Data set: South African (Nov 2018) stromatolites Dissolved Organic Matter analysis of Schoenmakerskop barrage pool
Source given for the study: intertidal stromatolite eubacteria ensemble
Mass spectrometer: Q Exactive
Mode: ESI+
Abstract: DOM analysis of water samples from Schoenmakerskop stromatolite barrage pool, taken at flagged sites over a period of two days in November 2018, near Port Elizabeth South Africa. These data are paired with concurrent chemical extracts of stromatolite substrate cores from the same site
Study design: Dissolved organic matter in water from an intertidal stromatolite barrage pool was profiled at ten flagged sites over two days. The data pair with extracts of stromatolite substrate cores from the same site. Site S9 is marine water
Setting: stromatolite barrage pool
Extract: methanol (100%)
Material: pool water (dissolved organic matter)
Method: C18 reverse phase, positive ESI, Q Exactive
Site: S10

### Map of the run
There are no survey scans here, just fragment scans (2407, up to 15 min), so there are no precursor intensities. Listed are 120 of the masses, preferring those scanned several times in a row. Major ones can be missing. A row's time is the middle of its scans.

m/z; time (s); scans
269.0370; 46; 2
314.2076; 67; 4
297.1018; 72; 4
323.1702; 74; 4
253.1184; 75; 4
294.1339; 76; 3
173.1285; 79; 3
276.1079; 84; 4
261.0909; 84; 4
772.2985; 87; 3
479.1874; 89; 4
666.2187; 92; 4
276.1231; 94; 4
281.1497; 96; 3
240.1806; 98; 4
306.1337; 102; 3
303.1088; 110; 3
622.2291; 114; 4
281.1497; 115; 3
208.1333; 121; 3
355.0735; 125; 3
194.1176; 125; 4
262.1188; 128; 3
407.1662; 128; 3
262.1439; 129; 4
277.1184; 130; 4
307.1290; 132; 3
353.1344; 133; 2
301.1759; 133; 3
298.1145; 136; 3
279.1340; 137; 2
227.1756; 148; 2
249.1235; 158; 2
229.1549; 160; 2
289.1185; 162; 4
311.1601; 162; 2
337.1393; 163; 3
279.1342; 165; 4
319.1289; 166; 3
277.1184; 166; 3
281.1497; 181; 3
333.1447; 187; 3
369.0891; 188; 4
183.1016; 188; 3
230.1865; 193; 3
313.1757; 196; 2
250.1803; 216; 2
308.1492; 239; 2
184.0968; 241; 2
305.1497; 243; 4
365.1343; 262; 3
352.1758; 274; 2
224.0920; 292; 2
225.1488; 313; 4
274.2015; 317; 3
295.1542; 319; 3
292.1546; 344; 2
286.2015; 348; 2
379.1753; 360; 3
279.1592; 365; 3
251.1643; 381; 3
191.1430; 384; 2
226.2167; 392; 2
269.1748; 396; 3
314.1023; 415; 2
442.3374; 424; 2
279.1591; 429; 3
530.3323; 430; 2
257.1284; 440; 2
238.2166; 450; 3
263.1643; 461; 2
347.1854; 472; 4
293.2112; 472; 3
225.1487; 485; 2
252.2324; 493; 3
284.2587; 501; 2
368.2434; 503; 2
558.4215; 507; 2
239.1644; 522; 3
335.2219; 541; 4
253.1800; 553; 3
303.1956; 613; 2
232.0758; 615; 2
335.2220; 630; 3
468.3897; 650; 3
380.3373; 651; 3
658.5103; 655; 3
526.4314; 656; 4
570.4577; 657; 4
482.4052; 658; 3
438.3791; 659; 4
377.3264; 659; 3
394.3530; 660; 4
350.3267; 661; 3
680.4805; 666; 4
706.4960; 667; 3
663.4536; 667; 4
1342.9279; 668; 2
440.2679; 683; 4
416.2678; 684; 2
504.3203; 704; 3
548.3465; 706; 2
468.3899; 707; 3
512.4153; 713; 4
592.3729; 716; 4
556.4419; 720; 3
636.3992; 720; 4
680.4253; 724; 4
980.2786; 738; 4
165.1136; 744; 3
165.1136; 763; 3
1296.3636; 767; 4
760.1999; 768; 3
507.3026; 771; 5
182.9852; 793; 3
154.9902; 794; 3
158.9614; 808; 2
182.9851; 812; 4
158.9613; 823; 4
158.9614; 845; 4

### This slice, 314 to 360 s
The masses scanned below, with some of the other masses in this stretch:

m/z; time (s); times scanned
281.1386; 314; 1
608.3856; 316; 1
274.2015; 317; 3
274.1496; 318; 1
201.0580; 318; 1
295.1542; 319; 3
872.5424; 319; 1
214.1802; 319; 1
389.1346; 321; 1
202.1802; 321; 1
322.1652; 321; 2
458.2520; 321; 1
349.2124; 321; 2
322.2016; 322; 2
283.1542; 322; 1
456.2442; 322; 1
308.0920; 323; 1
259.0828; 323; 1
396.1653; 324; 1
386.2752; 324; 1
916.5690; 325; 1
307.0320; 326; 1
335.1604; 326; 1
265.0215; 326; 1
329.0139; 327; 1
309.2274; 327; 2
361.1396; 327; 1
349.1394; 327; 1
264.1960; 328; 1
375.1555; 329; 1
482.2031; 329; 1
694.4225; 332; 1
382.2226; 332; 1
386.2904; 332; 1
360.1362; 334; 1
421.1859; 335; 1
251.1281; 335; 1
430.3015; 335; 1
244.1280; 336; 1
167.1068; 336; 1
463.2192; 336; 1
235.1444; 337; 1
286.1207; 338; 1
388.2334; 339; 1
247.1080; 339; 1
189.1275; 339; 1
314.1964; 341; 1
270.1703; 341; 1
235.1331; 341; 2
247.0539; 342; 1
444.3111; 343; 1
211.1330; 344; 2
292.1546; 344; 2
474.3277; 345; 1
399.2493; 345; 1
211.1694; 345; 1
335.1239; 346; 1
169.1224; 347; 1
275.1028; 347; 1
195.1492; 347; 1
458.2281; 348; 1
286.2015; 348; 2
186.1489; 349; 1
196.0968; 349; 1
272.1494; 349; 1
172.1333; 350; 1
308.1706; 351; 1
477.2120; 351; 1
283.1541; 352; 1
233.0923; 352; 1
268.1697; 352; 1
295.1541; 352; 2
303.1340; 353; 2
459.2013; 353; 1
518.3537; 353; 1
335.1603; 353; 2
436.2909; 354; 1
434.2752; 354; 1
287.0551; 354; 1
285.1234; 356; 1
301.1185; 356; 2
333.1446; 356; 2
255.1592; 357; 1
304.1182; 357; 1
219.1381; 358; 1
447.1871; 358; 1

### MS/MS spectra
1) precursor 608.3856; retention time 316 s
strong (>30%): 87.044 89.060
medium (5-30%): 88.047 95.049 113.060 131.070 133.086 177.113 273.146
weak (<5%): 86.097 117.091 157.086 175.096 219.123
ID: [M+NH4]+ of C26H54O14, probably HO-PEG13-OH, OCCOCCOCCOCCOCCOCCOCCOCCOCCOCCOCCOCCOCCO.
Assigned peaks: 87.044: C4H7O2+; 89.060: C4H9O2+ (*CCOCCO); 95.049: C6H7O+; 113.060: C6H9O2+; 131.070: C6H11O3+; 133.086: C6H13O3+ (*CCOCCOCCO); 177.113: C8H17O4+ (*CCOCCOCCOCCO)
Structure candidates for C26H54O14 [M+NH4]+, most likely first: HO-PEG13-OH, OCCOCCOCCOCCOCCOCCOCCOCCOCCOCCOCCOCCOCCO, p=0.78; other, p=0.22

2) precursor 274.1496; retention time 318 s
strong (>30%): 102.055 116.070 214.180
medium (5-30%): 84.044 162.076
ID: Not annotated.

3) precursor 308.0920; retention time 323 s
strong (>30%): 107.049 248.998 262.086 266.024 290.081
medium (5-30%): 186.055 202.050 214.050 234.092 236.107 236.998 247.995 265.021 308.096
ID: C18H14NO4+; most likely C18H13NO4 as [M+H]+. No structure assigned. A better scan would help confirm this.
Assigned peaks: 107.049: C7H7O+; 186.055: C11H8NO2+ (loss of C7H6O2); 202.050: C11H8NO3+ (loss of C7H6O); 214.050: C12H8NO3+ (loss of C6H6O); 234.092: C16H12NO+ (loss of C2H2O3); 236.107: C16H14NO+ (loss of C2O3); 262.086: C17H12NO2+ (loss of CH2O2); 290.081: C18H12NO3+ (loss of H2O)

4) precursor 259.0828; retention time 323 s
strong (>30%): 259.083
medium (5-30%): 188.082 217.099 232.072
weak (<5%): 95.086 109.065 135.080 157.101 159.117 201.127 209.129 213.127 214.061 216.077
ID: C12H11N4O3+; most likely C12H10N4O3 as [M+H]+. No structure assigned.

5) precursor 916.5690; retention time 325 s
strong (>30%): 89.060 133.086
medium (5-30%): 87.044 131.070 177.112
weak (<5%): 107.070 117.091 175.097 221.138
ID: [M+NH4]+ of C40H82O21, probably OCCOCCOCCOCCOCCOCCOCCOCCOCCOCCOCCOCCOCCOCCOCCOCCOCCOCCOCCOCCO.
Assigned peaks: 87.044: C4H7O2+; 89.060: C4H9O2+ (*CCOCCO); 131.070: C6H11O3+; 133.086: C6H13O3+ (*CCOCCOCCO); 177.112: C8H17O4+ (*CCOCCOCCOCCO)
Structure candidates for C40H82O21 [M+NH4]+, most likely first: OCCOCCOCCOCCOCCOCCOCCOCCOCCOCCOCCOCCOCCOCCOCCOCCOCCOCCOCCOCCO, p=0.77; other, p=0.23

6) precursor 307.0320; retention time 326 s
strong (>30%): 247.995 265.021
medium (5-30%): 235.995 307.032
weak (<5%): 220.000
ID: Best ion formula, uncertain: C12H11N4O2S2+.
Assigned peaks: 220.000: C9H6N3S2+ (loss of C3H5NO2); 235.995: C9H6N3OS2+ (loss of C3H5NO); 247.995: C10H6N3OS2+ (loss of C2H5NO); 265.021: C10H9N4OS2+ (loss of C2H2O); 307.032: C12H11N4O2S2+ precursor

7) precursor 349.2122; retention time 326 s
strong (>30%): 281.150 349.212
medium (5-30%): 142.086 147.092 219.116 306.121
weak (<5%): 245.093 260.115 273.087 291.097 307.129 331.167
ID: Ion formula C19H29N2O4+; adduct and structure open. A better scan would help confirm this.
Assigned peaks: 142.086: C7H12NO2+; 147.092: C9H11N2+; 219.116: C17H15+; 281.150: C14H21N2O4+ (loss of C5H8); 349.212: C19H29N2O4+ precursor

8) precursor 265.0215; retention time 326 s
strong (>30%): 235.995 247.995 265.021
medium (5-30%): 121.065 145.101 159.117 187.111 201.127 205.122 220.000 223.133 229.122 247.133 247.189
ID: Mass differences fit NH3 to 247.995, CH3NO to 220.000. Ranked ion formulas (unconfirmed): C10H9N4OS2+, score 0.45.

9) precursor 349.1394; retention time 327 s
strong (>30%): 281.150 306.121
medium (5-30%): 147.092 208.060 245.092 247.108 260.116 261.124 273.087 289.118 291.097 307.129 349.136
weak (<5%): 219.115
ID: Best ion formula, uncertain: C17H21N2O6+.
Assigned peaks: 147.092: C9H11N2+; 208.060: C10H10NO4+ (loss of C7H11NO2); 245.092: C13H13N2O3+ (loss of C4H8O3); 247.108: C13H15N2O3+ (loss of C4H6O3); 260.116: C14H16N2O3+•; 273.087: C14H13N2O4+ (loss of C3H8O2); 289.118: C15H17N2O4+ (loss of C2H4O2); 291.097: C14H15N2O5+ (loss of C3H6O); 306.121: C15H18N2O5+•; 307.129: C15H19N2O5+ (loss of C2H2O); 349.136: C17H21N2O6+ precursor

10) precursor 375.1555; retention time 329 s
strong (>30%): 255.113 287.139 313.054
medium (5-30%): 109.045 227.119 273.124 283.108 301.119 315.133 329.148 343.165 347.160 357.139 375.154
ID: Mass differences fit CO to 347.160, C2H4O2 to 315.133.

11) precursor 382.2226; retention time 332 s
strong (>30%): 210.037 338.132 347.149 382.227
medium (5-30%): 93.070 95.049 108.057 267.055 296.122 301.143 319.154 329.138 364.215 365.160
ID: By mass alone: 95.049 C6H7O+, 93.070 C7H9+.

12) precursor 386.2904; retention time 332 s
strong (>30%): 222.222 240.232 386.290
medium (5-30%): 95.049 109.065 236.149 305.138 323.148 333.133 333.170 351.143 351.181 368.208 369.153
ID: Mass differences fit C6H10O4 to 240.232. By mass alone: 109.065 C7H9O+, 95.049 C6H7O+. Ranked ion formulas (unconfirmed): C21H40NO5+, score 0.37.

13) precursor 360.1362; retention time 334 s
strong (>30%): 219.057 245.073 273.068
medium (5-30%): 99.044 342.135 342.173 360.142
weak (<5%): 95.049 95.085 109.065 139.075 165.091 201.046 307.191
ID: Ranked ion formulas (unconfirmed): C19H23NO4P+, score 0.65. Top candidate: [M+H]+ of C19H22NO4P. If C19H23NO4P+: assigned ions: 273.068 C15H14O3P+, 109.065 C7H9O+, 95.049 C6H7O+.

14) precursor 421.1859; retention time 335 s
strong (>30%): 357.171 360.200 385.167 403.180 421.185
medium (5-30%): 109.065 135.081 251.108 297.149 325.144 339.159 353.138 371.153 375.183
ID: C22H29O8+; most likely C22H28O8 as [M+H]+. No structure assigned.
Assigned peaks: 109.065: C7H9O+; 135.081: C9H11O+; 297.149: C19H21O3+ (loss of C3H8O5); 325.144: C20H21O4+; 339.159: C21H23O4+; 353.138: C21H21O5+; 421.185: C22H29O8+ precursor

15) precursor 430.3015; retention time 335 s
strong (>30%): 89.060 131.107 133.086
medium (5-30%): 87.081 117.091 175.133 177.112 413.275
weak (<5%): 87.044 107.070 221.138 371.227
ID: [M+NH4]+ of C19H40O9; best candidate, uncertain: CCCOCCOCCOCCOCCOCCOCCOCCOCCO.
Assigned peaks: 87.081: C5H11O+; 89.060: C4H9O2+; 117.091: C6H13O2+; 131.107: C7H15O2+; 133.086: C6H13O3+; 175.133: C9H19O3+; 177.112: C8H17O4+; 413.275: C19H41O9+ (loss of NH3)
Structure candidates for C19H40O9 [M+NH4]+, most likely first: CCCOCCOCCOCCOCCOCCOCCOCCOCCO, p=0.55; CC(C)OCCOCCOCCOCCOCCOCCOCCOCCO, p=0.07; other, p=0.38

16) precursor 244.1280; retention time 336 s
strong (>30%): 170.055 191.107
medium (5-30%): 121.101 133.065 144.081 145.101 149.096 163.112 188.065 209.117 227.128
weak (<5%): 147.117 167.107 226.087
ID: Mass differences fit C4H8 to 188.065.

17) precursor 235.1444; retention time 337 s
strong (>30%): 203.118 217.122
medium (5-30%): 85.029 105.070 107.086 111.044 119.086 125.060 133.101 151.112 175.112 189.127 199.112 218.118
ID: C13H19N2O2+; most likely C13H18N2O2 as [M+H]+. No structure assigned.
Assigned peaks: 85.029: C4H5O2+ (loss of C9H14N2); 105.070: C8H9+ (loss of C5H10N2O2); 107.086: C8H11+ (loss of C5H8N2O2); 111.044: C6H7O2+ (loss of C7H12N2); 119.086: C9H11+ (loss of C4H8N2O2); 125.060: C7H9O2+ (loss of C6H10N2); 133.101: C10H13+ (loss of C3H6N2O2); 151.112: C10H15O+ (loss of C3H4N2O); 175.112: C12H15O+ (loss of CH4N2O); 203.118: C12H15N2O+ (loss of CH4O); 218.118: C13H16NO2+ (loss of NH3)

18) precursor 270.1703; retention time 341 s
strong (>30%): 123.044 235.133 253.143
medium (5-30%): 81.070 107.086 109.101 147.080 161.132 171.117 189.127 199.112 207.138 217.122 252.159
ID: C14H24NO4+; most likely C14H23NO4 as [M+H]+. No structure assigned.
Assigned peaks: 81.070: C6H9+ (loss of C8H15NO4); 107.086: C8H11+ (loss of C6H13NO4); 109.101: C8H13+ (loss of C6H11NO4); 123.044: C7H7O2+ (loss of C7H17NO2); 147.080: C10H11O+; 161.132: C12H17+ (loss of C2H7NO4); 171.117: C13H15+; 189.127: C13H17O+; 199.112: C14H15O+; 207.138: C13H19O2+ (loss of CH5NO2); 217.122: C14H17O2+ (loss of 2 H2O + NH3); 235.133: C14H19O3+ (loss of H2O + NH3); 252.159: C14H22NO3+ (loss of H2O); 253.143: C14H21O4+ (loss of NH3)

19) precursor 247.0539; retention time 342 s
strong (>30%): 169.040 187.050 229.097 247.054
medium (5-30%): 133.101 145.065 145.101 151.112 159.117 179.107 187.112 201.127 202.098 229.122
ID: Unassigned.

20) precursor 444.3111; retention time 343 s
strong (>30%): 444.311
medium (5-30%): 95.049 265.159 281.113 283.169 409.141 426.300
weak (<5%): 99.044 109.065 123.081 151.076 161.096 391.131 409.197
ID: C27H42NO4+; most likely C27H41NO4 as [M+H]+. No structure assigned. A better scan would help confirm this.
Assigned peaks: 95.049: C6H7O+; 99.044: C5H7O2+; 109.065: C7H9O+; 123.081: C8H11O+; 151.076: C9H11O2+; 161.096: C11H13O+; 283.169: C19H23O2+ (loss of C8H19NO2); 426.300: C27H40NO3+ (loss of H2O); 444.311: C27H42NO4+ precursor

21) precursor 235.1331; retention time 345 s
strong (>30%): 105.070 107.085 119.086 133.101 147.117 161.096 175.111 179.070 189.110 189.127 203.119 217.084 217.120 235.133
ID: Ion formula C14H19O3+; adduct and structure open.
Assigned peaks: 105.070: C8H9+ (loss of C6H10O3); 107.085: C8H11+ (loss of C6H8O3); 119.086: C9H11+ (loss of C5H8O3); 133.101: C10H13+ (loss of C4H6O3); 147.117: C11H15+ (loss of C3H4O3); 161.096: C11H13O+ (loss of C3H6O2); 175.111: C12H15O+ (loss of C2H4O2); 179.070: C10H11O3+ (loss of C4H8); 189.127: C13H17O+ (loss of CH2O2); 235.133: C14H19O3+ precursor

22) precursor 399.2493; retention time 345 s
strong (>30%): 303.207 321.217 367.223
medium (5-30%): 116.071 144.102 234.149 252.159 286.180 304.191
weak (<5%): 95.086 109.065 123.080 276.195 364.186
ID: Best ion formula, uncertain: C20H35N2O6+.
Assigned peaks: 116.071: C5H10NO2+; 144.102: C7H14NO2+; 234.149: C14H20NO2+ (loss of C6H15NO4); 252.159: C14H22NO3+ (loss of C6H13NO3); 276.195: C17H26NO2+ (loss of C3H9NO4); 286.180: C18H24NO2+; 303.207: C18H27N2O2+; 304.191: C18H26NO3+; 321.217: C18H29N2O3+ (loss of C2H6O3); 367.223: C19H31N2O5+ (loss of CH4O)

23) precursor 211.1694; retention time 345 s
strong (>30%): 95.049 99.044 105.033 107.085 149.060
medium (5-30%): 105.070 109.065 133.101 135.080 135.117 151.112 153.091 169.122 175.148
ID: C13H23O2+; most likely C13H22O2 as [M+H]+. No structure assigned.
Assigned peaks: 95.049: C6H7O+ (loss of C7H16O); 99.044: C5H7O2+ (loss of C8H16); 105.070: C8H9+; 107.085: C8H11+ (loss of C5H12O2); 109.065: C7H9O+ (loss of C6H14O); 133.101: C10H13+; 135.117: C10H15+ (loss of C3H8O2); 151.112: C10H15O+ (loss of C3H8O); 153.091: C9H13O2+ (loss of C4H10); 169.122: C10H17O2+ (loss of C3H6); 175.148: C13H19+ (loss of 2 H2O)

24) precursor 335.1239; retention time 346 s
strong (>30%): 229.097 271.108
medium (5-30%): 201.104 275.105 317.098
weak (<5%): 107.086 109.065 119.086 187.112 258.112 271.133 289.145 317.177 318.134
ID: Mass differences fit CH2O2 + H2O to 271.108. Ranked ion formulas (unconfirmed): C16H19N2O6+, score 0.86. Top candidate: [M+H]+ of C16H18N2O6. If C16H19N2O6+: assigned product ions: 271.108 C15H15N2O3+, 258.112 C15H16NO3+, 229.097 C13H13N2O2+.

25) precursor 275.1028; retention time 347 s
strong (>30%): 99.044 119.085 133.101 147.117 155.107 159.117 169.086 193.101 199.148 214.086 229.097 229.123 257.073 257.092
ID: C14H15N2O4+; most likely C14H14N2O4 as [M+H]+. No structure assigned. A better scan would help confirm this.
Assigned peaks: 99.044: C5H7O2+ (loss of C9H8N2O2); 119.085: C9H11+ (loss of C5H4N2O4); 133.101: C10H13+ (loss of C4H2N2O4); 147.117: C11H15+ (loss of C3N2O4); 159.117: C12H15+ (loss of C2N2O4); 214.086: C13H12NO2+ (loss of CH3NO2); 229.097: C13H13N2O2+ (loss of CH2O2); 257.092: C14H13N2O3+ (loss of H2O)

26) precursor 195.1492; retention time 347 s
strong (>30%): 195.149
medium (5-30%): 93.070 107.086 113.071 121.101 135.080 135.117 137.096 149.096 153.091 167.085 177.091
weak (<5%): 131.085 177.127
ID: Best ion formula, uncertain: C11H19N2O+.
Assigned peaks: 93.070: C7H9+ (loss of C4H10N2O); 107.086: C8H11+ (loss of C3H8N2O); 113.071: C5H9N2O+ (loss of C6H10); 131.085: C10H11+; 135.080: C9H11O+ (loss of C2H8N2); 135.117: C10H15+ (loss of CH4N2O); 137.096: C9H13O+ (loss of C2H6N2); 149.096: C10H13O+ (loss of CH6N2); 195.149: C11H19N2O+ precursor

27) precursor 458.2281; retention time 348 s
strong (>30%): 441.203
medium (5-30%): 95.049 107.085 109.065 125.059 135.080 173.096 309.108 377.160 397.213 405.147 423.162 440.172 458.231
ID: Best ion formula, uncertain: C24H32N3O6+.
Assigned peaks: 95.049: C6H7O+; 107.085: C8H11+; 109.065: C7H9O+; 125.059: C7H9O2+; 135.080: C9H11O+; 173.096: C12H13O+; 309.108: C14H17N2O6+ (loss of C10H15N); 397.213: C23H29N2O4+ (loss of CH3NO2); 441.203: C24H29N2O6+ (loss of NH3); 458.231: C24H32N3O6+ precursor

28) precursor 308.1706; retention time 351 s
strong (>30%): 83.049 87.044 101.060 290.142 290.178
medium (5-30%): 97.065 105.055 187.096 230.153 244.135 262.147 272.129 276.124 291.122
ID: C13H26NO7+; most likely C13H22O7 as [M+NH4]+. No structure assigned. A better scan would help confirm this.
Assigned peaks: 83.049: C5H7O+; 87.044: C4H7O2+; 97.065: C6H9O+; 101.060: C5H9O2+; 105.055: C4H9O3+; 187.096: C9H15O4+ (loss of C4H11NO3)
Structure candidates for C13H22O7 [M+NH4]+, most likely first: COC(=O)CC(C)OC(=O)CC(C)OC(=O)CC(C)O, p=0.11; 3-[3-(4-hydroxybutanoyloxy)pentanoyloxy]butanoic acid, CCC(CC(=O)OC(C)CC(=O)O)OC(=O)CCCO, p=0.04; other, p=0.85

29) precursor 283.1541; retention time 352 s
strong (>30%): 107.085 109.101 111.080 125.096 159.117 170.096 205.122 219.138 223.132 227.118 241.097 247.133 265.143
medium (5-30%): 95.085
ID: Mass differences fit H2O to 265.143, 2 H2O to 247.133, C2H4O2 to 223.132, CH2O2 + H2O to 219.138. By mass alone: 170.096 C12H12N+, 159.117 C12H15+, 125.096 C8H13O+, 111.080 C7H11O+, 109.101 C8H13+, 107.085 C8H11+, 95.085 C7H11+.

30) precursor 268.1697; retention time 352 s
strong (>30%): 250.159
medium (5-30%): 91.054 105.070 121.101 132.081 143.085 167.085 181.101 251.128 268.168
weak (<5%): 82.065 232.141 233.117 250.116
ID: Likely Azacyclonol, OC(c1ccccc1)(c1ccccc1)C1CCNCC1 or a close isomer (C18H21NO, [M+H]+).
Assigned peaks: 82.065: C5H8N+ (loss of C13H14O); 91.054: C7H7+ (loss of C11H15NO); 105.070: C8H9+ (loss of C10H13NO); 132.081: C9H10N+ (loss of C9H12O); 143.085: C11H11+ (loss of C7H11NO); 167.085: C13H11+ (loss of C5H11NO); 181.101: C14H13+ (loss of C4H9NO); 250.159: C18H20N+ (loss of H2O); 268.168: C18H22NO+ precursor
Structure candidates for C18H21NO [M+H]+, most likely first: Azacyclonol, OC(c1ccccc1)(c1ccccc1)C1CCNCC1, p=0.31; other, p=0.69

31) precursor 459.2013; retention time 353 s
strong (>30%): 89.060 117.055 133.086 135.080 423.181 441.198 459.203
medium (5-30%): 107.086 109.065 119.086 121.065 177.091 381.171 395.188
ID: Best ion formula, uncertain: C25H31O8+.
Assigned peaks: 89.060: C4H9O2+; 107.086: C8H11+; 109.065: C7H9O+; 117.055: C5H9O3+; 119.086: C9H11+; 121.065: C8H9O+; 133.086: C6H13O3+; 135.080: C9H11O+; 177.091: C11H13O2+; 423.181: C25H27O6+ (loss of 2 H2O); 459.203: C25H31O8+ precursor

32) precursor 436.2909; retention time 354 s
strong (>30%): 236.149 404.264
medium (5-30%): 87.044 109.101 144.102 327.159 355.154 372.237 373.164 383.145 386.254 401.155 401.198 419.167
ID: Mass differences fit CH4O to 404.264. By mass alone: 144.102 C7H14NO2+, 109.101 C8H13+, 87.044 C4H7O2+. Ranked ion formulas (unconfirmed): C21H42NO8+, score 0.45.

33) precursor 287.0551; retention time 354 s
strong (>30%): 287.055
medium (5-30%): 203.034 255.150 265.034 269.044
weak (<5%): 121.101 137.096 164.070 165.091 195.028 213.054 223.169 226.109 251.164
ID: Mass differences fit H2O to 269.044.

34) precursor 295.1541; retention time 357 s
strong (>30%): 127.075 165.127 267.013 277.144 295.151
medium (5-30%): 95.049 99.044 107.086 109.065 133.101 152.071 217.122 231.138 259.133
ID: Mass differences fit H2O to 277.144, 2 H2O to 259.133, CH2O2 + H2O to 231.138, C6H10O5 to 133.101. By mass alone: 165.127 C11H17O+, 133.101 C10H13+, 127.075 C7H11O2+, 109.065 C7H9O+, 107.086 C8H11+, 99.044 C5H7O2+, 95.049 C6H7O+.

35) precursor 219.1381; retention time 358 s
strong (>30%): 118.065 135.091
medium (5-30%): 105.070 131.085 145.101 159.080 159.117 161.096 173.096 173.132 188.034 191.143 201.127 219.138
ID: Ion formula C14H19O2+; adduct and structure open.

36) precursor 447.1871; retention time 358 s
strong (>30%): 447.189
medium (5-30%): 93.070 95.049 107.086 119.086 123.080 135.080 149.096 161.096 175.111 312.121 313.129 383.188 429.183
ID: Mass differences fit C12H20O10 to 123.080. By mass alone: 149.096 C10H13O+, 135.080 C9H11O+, 123.080 C8H11O+, 119.086 C9H11+, 107.086 C8H11+, 95.049 C6H7O+, 93.070 C7H9+.

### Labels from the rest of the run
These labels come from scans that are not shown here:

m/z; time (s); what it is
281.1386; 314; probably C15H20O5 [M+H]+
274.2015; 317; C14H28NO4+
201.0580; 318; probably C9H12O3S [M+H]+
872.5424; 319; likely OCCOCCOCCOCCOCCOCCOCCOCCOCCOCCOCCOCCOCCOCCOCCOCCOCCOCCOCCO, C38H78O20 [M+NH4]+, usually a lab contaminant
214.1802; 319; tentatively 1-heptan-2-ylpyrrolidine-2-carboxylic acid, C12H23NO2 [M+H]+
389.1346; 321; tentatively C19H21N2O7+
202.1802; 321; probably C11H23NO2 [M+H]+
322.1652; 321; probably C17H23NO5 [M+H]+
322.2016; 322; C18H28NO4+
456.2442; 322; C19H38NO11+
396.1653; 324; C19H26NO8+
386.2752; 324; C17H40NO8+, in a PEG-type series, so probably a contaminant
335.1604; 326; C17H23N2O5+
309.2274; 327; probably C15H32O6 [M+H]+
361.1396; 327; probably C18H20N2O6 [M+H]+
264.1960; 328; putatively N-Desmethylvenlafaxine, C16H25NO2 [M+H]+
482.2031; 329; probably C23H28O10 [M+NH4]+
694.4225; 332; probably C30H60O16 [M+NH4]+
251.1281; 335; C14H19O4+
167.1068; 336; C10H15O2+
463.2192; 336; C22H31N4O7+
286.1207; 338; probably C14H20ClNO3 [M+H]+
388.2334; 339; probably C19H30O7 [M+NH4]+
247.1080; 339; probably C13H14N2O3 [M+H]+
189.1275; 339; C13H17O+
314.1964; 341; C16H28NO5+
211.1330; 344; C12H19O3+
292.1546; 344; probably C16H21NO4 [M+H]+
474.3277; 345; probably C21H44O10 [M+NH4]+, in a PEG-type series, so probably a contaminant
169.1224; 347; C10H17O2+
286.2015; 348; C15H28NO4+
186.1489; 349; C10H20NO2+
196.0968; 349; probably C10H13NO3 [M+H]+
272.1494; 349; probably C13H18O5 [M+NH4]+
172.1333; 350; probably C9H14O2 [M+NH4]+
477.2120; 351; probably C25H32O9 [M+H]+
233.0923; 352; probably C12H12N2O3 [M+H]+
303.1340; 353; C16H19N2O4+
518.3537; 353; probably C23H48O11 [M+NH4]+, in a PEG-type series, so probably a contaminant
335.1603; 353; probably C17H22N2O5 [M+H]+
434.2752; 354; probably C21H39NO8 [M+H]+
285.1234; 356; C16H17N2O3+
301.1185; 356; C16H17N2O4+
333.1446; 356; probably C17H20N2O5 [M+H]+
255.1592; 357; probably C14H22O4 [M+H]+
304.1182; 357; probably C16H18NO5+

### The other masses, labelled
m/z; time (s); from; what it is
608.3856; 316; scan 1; likely HO-PEG13-OH, C26H54O14 [M+NH4]+, usually a lab contaminant
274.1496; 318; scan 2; not assigned
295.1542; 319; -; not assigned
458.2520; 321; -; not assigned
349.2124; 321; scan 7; probably C19H29N2O4+
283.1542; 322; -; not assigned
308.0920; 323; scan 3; probably C18H13NO4 [M+H]+
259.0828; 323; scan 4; probably C12H10N4O3 [M+H]+
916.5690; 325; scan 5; likely OCCOCCOCCOCCOCCOCCOCCOCCOCCOCCOCCOCCOCCOCCOCCOCCOCCOCCOCCOCCO, C40H82O21 [M+NH4]+, usually a lab contaminant
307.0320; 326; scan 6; tentatively C12H11N4O2S2+
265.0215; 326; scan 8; not assigned
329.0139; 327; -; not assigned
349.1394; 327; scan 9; tentatively C17H21N2O6+
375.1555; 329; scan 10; not assigned
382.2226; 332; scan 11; not assigned
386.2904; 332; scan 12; not assigned
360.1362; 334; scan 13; not assigned
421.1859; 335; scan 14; probably C22H28O8 [M+H]+
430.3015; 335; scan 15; tentatively CCCOCCOCCOCCOCCOCCOCCOCCOCCO, C19H40O9 [M+NH4]+, usually a lab contaminant
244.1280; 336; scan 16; not assigned
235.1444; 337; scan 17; probably C13H18N2O2 [M+H]+
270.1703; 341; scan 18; probably C14H23NO4 [M+H]+
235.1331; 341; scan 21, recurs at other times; C14H19O3+ (perhaps background, or a peak's tail)
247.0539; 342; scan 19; not assigned
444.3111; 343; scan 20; probably C27H41NO4 [M+H]+
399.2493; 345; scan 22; tentatively C20H35N2O6+
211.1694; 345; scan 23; probably C13H22O2 [M+H]+
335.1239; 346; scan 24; not assigned
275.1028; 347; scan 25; probably C14H14N2O4 [M+H]+
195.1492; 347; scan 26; tentatively C11H19N2O+
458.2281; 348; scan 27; tentatively C24H32N3O6+
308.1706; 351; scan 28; probably C13H22O7 [M+NH4]+
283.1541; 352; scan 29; not assigned
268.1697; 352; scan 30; likely Azacyclonol or an isomer, C18H21NO [M+H]+
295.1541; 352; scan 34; not assigned
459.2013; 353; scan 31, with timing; probably [M+H-H2O]+ of the molecule that gives 477.2120 (C25H32O9)
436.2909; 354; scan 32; not assigned
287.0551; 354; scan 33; not assigned
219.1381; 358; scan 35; probably C14H19O2+
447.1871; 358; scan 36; not assigned

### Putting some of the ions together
- At 351 s, 2 masses probably come from one molecule, C25H32O9: 477.2120 [M+H]+ and 459.2013 [M+H-H2O]+.